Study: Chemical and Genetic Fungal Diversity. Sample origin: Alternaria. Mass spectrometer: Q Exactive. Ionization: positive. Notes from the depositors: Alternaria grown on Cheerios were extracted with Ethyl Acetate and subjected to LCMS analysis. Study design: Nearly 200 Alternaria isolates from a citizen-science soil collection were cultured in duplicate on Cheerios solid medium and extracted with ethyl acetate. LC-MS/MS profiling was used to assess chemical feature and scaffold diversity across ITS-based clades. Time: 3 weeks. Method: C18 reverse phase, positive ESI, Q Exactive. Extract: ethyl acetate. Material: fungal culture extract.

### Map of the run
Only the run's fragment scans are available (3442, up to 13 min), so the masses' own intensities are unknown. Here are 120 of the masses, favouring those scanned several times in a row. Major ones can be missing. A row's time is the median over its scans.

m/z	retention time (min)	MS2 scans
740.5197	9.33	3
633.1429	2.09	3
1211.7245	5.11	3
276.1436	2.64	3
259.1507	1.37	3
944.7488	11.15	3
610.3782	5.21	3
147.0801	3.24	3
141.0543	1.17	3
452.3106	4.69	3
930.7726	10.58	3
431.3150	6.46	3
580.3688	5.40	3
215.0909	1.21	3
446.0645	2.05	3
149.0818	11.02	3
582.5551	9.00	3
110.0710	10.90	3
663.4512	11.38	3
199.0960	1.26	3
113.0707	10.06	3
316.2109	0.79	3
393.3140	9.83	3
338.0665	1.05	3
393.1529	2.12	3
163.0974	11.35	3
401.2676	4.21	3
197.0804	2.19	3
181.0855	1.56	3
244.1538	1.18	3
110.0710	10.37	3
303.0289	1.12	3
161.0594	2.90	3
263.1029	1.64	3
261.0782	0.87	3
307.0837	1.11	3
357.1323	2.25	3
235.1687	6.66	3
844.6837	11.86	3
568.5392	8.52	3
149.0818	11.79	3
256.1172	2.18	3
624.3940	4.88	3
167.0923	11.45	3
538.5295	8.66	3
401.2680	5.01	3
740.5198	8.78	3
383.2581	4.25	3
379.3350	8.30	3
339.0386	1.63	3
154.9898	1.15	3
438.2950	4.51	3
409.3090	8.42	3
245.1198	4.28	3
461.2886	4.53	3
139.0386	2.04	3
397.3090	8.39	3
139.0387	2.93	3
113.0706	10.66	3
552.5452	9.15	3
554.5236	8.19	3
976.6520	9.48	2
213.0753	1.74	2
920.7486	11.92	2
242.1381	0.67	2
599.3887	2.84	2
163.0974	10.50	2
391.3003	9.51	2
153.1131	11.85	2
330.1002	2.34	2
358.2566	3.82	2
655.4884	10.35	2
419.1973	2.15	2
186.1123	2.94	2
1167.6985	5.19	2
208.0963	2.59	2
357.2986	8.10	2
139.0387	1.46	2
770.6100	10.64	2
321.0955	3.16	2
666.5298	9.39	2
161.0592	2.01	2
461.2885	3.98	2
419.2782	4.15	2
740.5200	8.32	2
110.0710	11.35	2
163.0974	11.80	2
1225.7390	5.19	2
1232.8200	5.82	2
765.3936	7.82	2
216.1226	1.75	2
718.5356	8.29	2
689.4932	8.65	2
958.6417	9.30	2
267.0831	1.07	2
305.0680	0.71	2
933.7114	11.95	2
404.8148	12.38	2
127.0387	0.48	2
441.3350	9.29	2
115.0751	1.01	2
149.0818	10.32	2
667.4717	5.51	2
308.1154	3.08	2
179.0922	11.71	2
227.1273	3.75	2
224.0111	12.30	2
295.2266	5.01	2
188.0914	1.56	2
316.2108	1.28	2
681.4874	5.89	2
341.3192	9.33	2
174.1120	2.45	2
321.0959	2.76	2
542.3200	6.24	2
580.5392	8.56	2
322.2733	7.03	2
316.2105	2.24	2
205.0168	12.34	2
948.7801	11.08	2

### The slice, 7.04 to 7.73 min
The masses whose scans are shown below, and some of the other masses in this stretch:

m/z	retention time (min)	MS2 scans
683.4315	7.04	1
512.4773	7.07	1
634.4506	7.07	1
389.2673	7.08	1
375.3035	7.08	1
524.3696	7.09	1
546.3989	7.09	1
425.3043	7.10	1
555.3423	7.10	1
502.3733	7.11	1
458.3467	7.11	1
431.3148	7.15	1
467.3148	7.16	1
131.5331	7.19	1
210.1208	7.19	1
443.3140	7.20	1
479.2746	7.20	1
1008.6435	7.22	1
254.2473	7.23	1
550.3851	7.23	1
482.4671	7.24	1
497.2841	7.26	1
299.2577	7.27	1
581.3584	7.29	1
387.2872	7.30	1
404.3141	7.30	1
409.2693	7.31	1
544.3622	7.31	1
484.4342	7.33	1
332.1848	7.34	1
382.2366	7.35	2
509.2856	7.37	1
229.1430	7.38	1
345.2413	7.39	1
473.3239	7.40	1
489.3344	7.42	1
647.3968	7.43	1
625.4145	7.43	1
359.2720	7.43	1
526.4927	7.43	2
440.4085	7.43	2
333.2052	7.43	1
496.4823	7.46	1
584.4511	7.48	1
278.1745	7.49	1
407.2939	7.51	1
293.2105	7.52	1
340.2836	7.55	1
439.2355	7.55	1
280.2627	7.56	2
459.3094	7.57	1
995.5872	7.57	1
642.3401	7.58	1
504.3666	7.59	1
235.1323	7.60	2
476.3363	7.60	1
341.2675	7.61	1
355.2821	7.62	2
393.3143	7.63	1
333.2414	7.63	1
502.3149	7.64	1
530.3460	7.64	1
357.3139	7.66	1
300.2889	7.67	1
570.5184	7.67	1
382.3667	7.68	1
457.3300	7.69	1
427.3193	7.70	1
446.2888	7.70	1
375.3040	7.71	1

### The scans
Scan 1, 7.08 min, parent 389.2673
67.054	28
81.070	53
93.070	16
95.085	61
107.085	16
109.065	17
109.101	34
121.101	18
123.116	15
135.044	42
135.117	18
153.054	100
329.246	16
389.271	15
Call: Ion formula C24H37O4+; adduct and structure open. Estimated probability 0.98.

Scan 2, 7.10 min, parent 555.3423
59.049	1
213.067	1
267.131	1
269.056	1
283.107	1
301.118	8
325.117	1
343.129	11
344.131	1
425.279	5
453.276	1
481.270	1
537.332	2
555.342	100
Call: Likely formula C27H52N2O6S ([M+Na]+, ion C27H52N2NaO6S+). Estimated probability 0.98. Class: Fatty Acyls.
Chance of each structure for C27H52N2O6S [M+Na]+: CCCCCCCCCCCCCC(O)CC(=O)SCCNC(=O)CCNC(=O)C(O)C(C)(C)CO (in silico) 0.09; CC(C)CCCCCCCCCCC(O)CC(=O)SCCNC(=O)CCNC(=O)C(O)C(C)(C)CO (in silico) 0.03; something else 0.88

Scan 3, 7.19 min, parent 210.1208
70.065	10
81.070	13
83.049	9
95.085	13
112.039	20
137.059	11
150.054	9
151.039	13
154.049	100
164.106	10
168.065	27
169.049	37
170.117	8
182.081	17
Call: By mass alone: 83.049 C5H7O+, 81.070 C6H9+, 70.065 C4H8N+.

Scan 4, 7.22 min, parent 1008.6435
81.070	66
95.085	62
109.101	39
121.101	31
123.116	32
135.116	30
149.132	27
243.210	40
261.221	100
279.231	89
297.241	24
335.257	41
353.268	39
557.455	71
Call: By mass alone: 135.116 C10H15+, 123.116 C9H15+, 109.101 C8H13+, 95.085 C7H11+, 81.070 C6H9+.

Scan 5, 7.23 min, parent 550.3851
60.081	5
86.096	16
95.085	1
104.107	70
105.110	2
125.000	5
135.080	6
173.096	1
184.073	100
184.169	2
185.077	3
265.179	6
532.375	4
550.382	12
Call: Fragments are those of a lysophosphatidylcholine. Mass fits LPC 20:1, C28H56NO7P, as [M+H]+.

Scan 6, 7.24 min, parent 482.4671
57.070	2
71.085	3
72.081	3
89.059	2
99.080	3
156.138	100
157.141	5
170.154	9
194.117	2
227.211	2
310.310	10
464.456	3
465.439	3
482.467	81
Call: Tentative composition C29H60N3O2+. Estimated probability 0.52.

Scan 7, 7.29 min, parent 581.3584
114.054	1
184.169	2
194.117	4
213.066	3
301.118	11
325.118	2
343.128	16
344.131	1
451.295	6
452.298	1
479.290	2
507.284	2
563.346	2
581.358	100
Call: By mass alone: 114.054 C5H8NO2+.

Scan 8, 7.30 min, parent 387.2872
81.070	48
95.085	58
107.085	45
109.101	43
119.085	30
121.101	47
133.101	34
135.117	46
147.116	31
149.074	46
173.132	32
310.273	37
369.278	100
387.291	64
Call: Losses from the precursor: H2O to 369.278. By mass alone: 135.117 C10H15+, 109.101 C8H13+, 107.085 C8H11+, 95.085 C7H11+, 81.070 C6H9+.

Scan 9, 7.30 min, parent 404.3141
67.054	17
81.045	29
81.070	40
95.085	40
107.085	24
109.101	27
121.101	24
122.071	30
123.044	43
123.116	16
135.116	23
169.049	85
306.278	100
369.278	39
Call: Ion formula C25H42NO3+; adduct and structure open. Estimated probability 1.00.

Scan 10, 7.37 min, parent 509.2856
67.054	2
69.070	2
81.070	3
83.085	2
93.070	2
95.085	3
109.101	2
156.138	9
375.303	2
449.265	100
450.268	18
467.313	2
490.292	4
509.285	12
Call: Likely formula C29H42O6 ([M+Na]+, ion C29H42NaO6+). Estimated probability 0.97.

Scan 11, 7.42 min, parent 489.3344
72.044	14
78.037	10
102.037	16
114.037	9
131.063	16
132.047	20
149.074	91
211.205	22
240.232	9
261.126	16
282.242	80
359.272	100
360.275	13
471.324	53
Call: Likely formula C25H48N2O5S ([M+H]+, ion C25H49N2O5S+). Estimated probability 0.99. Class: Fatty Acyls.
Chance of each structure for C25H48N2O5S [M+H]+: CCCCCCCCCCCCCC(=O)SCCNC(=O)CCNC(=O)C(O)C(C)(C)CO (in silico) 0.12; something else 0.88

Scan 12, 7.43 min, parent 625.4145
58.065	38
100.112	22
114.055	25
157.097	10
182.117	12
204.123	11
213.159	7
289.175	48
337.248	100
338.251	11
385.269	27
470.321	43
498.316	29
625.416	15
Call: Likely formula C32H56N4O8 ([M+H]+, ion C32H57N4O8+). Estimated probability 0.93. Class: Peptidomimetics.

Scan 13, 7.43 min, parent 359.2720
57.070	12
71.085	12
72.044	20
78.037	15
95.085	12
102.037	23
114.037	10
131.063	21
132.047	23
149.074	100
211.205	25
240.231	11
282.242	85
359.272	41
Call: Likely formula C19H38N2O2S ([M+H]+, ion C19H39N2O2S+). Estimated probability 0.91.
Chance of each structure for C19H38N2O2S [M+H]+: CCCCCCCCCCCCCC(=O)NCCC(=O)NCCS (in silico) 0.20; something else 0.80

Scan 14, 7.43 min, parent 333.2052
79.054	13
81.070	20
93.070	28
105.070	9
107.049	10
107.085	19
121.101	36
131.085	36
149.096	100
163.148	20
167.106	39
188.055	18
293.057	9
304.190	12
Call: Ion formula C20H29O4+; adduct and structure open. Estimated probability 1.00.

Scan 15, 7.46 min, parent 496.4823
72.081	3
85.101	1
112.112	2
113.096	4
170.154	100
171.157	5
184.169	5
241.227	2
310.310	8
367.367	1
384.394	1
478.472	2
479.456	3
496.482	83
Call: Likely formula C30H61N3O2 ([M+H]+, ion C30H62N3O2+). Estimated probability 0.92. Class: Fatty Acyls.
Chance of each structure for C30H61N3O2 [M+H]+: CCCCCCCCCCCCCCCC(=O)NCCCCNCCCNC(=O)CCCCCC (in silico) 0.11; something else 0.89

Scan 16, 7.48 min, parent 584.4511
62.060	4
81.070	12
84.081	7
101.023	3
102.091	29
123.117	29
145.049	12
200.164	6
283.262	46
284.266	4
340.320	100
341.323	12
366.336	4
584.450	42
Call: Likely formula C33H61NO7 ([M+H]+, ion C33H62NO7+). Estimated probability 0.93. Class: Fatty Acyls.
Chance of each structure for C33H61NO7 [M+H]+: CCCCCCCCCCCCCCCC(=O)OCCN1C(C)(C)CC(OC(=O)CCC(=O)OCCO)CC1(C)C (in silico) 0.19; something else 0.81

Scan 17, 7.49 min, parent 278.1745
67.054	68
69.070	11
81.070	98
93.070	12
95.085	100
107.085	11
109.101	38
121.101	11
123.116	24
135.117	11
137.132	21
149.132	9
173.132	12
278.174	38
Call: Ion formula C16H24NO3+; adduct and structure open. Estimated probability 0.99.

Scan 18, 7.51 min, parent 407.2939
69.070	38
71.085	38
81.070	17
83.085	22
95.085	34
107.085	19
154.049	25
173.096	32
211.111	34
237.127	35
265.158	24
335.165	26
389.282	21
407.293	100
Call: Tentative composition C28H39O2+. Another ion of the same compound would help confirm this. Estimated probability 0.88.

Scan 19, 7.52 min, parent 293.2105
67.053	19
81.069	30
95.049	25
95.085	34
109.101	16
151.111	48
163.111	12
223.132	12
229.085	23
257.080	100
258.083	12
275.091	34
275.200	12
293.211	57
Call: Losses from the precursor: H2O to 275.200. Ion formula C18H29O3+; adduct and structure open. Estimated probability 0.98.

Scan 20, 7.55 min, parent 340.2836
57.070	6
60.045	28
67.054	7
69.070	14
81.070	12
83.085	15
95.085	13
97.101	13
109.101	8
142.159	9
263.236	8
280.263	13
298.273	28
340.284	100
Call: Likely formula C20H37NO3 ([M+H]+, ion C20H38NO3+). Estimated probability 0.80.

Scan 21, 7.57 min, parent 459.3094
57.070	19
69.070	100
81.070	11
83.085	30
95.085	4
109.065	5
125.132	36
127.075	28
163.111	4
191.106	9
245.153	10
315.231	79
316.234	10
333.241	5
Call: Ion formula C28H43O5+; adduct and structure open. Estimated probability 0.98. Class: Prenol lipids.

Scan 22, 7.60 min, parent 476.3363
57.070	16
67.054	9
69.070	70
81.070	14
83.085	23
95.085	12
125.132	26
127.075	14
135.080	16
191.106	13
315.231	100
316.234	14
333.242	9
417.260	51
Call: Tentatively Chaxine B, CC(C)C(C)C=CC(C)C1CCC2C(=CC(=O)OC3(C)CCC(O)CC3=O)C(=O)CCC21C or a related isomer (C28H42O5, [M+NH4]+). Estimated probability 0.51.
Chance of each structure for C28H42O5 [M+NH4]+: Chaxine B, CC(C)C(C)C=CC(C)C1CCC2C(=CC(=O)OC3(C)CCC(O)CC3=O)C(=O)CCC21C 0.33; CC(C)C(C)C=CC(C)C1CCC2C(=CC(=O)OC3CCC(C)(O)C(=O)C3)C(=O)CCC21C 0.14; something else 0.53

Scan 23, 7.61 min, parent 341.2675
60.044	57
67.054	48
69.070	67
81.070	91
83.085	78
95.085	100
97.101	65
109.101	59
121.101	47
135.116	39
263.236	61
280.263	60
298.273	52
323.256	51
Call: Losses from the precursor: H2O to 323.256. Likely formula C20H36O4 ([M+H]+, ion C20H37O4+). Estimated probability 0.70.

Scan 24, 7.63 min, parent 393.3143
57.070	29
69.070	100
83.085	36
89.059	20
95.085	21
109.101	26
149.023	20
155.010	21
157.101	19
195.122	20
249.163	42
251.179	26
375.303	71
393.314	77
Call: Ion formula C28H41O+; adduct and structure open. Estimated probability 0.97.

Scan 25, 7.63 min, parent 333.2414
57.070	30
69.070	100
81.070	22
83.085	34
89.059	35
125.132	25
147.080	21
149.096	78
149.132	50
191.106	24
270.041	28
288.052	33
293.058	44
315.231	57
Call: Ion formula C21H33O3+; adduct and structure open. Estimated probability 1.00.

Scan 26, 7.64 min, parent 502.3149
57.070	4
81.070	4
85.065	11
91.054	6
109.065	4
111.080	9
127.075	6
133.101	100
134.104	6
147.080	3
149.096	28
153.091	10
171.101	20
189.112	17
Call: Level 3: C29H40O6 | [M+NH4]+ | CCCc1ccc(C2OC(C(O)CO)C3OC(c4ccc(CCC)cc4)OC(CCC)C3O2)cc1 or isomer

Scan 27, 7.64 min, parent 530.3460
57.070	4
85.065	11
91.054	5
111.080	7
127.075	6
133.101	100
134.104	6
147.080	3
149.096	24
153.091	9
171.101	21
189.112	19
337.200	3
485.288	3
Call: Ion formula C31H48NO6+; adduct and structure open. Estimated probability 0.97. Class: Benzene and substituted derivatives.

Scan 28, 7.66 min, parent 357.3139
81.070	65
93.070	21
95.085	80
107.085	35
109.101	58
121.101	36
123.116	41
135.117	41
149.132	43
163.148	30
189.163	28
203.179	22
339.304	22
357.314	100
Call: Ion formula C25H41O+; adduct and structure open. Estimated probability 0.99.

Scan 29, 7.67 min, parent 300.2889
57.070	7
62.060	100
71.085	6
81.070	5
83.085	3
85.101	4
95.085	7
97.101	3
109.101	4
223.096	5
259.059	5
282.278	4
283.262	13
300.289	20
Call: Putatively Palmitoylethanolamide (C18H37NO2, [M+H]+): CCCCCCCCCCCCCCCC(=O)NCCO Chain, branch and double-bond positions are not determined.

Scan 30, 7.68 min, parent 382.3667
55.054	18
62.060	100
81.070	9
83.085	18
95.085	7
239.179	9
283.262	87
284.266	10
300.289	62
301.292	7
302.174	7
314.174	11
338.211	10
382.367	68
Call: Fragments are those of a N-acylethanolamine. Mass fits NAE 22:1, C24H47NO2, as [M+H]+.

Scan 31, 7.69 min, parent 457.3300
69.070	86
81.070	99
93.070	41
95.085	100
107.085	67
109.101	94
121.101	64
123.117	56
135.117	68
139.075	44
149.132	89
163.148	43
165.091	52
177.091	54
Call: Likely formula C29H44O4 ([M+H]+, ion C29H45O4+). Estimated probability 0.80. Class: Prenol lipids.

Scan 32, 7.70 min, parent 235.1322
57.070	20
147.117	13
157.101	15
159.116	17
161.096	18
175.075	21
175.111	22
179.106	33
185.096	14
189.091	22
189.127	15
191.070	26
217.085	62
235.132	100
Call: Losses from the precursor: CH2O2 to 189.127, C2H6O to 189.091, C2H4O2 to 175.111. Ion formula C14H19O3+; adduct and structure open. Estimated probability 1.00.

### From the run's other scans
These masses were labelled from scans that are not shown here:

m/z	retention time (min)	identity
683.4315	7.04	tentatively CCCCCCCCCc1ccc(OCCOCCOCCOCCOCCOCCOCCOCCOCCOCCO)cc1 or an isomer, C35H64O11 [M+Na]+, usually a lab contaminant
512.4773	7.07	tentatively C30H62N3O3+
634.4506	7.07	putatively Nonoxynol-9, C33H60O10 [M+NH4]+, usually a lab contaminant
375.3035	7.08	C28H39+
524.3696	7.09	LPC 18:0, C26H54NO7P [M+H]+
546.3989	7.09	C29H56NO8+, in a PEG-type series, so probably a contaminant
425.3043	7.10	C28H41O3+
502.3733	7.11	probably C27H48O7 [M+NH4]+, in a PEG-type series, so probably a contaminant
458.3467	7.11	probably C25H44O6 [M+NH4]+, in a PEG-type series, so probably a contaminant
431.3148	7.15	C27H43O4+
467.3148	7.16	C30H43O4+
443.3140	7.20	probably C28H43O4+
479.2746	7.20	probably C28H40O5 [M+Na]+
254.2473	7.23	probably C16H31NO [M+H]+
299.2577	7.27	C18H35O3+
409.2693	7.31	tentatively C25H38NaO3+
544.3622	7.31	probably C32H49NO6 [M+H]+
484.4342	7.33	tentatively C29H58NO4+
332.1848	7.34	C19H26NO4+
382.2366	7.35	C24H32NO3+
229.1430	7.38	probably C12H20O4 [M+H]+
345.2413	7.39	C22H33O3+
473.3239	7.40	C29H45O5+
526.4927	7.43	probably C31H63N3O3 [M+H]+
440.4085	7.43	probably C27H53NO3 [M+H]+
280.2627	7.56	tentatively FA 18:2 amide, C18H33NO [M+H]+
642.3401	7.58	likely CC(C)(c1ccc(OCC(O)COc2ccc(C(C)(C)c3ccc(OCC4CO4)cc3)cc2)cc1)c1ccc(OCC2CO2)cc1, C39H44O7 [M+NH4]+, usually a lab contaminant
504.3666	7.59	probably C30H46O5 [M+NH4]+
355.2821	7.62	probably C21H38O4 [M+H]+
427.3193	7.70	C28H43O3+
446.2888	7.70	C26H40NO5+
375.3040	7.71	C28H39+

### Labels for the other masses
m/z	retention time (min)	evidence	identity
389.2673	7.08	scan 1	C24H37O4+
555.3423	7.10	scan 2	probably C27H52N2O6S [M+Na]+
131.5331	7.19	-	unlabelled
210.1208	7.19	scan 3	unlabelled
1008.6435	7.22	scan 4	unlabelled
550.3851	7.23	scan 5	LPC 20:1, C28H56NO7P [M+H]+
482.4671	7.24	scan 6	tentatively C29H60N3O2+
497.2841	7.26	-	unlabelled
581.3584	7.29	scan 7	unlabelled
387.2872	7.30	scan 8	unlabelled
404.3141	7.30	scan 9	C25H42NO3+
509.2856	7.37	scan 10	probably C29H42O6 [M+Na]+
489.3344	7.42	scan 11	probably C25H48N2O5S [M+H]+
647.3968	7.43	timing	probably [M+Na]+ of the molecule that gives 625.4145 (C32H56N4O8)
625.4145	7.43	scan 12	probably C32H56N4O8 [M+H]+
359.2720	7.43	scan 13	probably C19H38N2O2S [M+H]+
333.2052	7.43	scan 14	C20H29O4+
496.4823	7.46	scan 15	probably C30H61N3O2 [M+H]+
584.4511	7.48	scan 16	probably C33H61NO7 [M+H]+
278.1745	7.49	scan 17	C16H24NO3+
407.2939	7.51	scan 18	tentatively C28H39O2+
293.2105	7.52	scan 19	C18H29O3+
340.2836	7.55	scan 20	probably C20H37NO3 [M+H]+
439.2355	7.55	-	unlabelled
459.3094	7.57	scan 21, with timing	probably [M+H]+ of the molecule that gives 476.3363 (tentatively Chaxine B or an isomer)
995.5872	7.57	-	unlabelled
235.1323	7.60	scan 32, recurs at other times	C14H19O3+ (perhaps background, or a peak's tail)
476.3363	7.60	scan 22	tentatively Chaxine B or an isomer, C28H42O5 [M+NH4]+
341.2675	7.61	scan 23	probably C20H36O4 [M+H]+
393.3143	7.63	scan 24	C28H41O+
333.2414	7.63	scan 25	C21H33O3+
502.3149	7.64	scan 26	tentatively CCCc1ccc(C2OC(C(O)CO)C3OC(c4ccc(CCC)cc4)OC(CCC)C3O2)cc1 or an isomer, C29H40O6 [M+NH4]+
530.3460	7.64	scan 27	C31H48NO6+
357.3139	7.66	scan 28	C25H41O+
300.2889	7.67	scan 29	putatively Palmitoylethanolamide or an isomer, C18H37NO2 [M+H]+
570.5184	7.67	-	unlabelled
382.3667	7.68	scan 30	NAE 22:1, C24H47NO2 [M+H]+
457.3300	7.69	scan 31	probably C29H44O4 [M+H]+

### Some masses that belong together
- At 7.43 min, 2 masses probably come from one molecule, C32H56N4O8: 625.4145 [M+H]+ and 647.3968 [M+Na]+.
- At 7.60 min, 2 masses probably come from one molecule, tentatively Chaxine B or an isomer (C28H42O5): 476.3363 [M+NH4]+ and 459.3094 [M+H]+.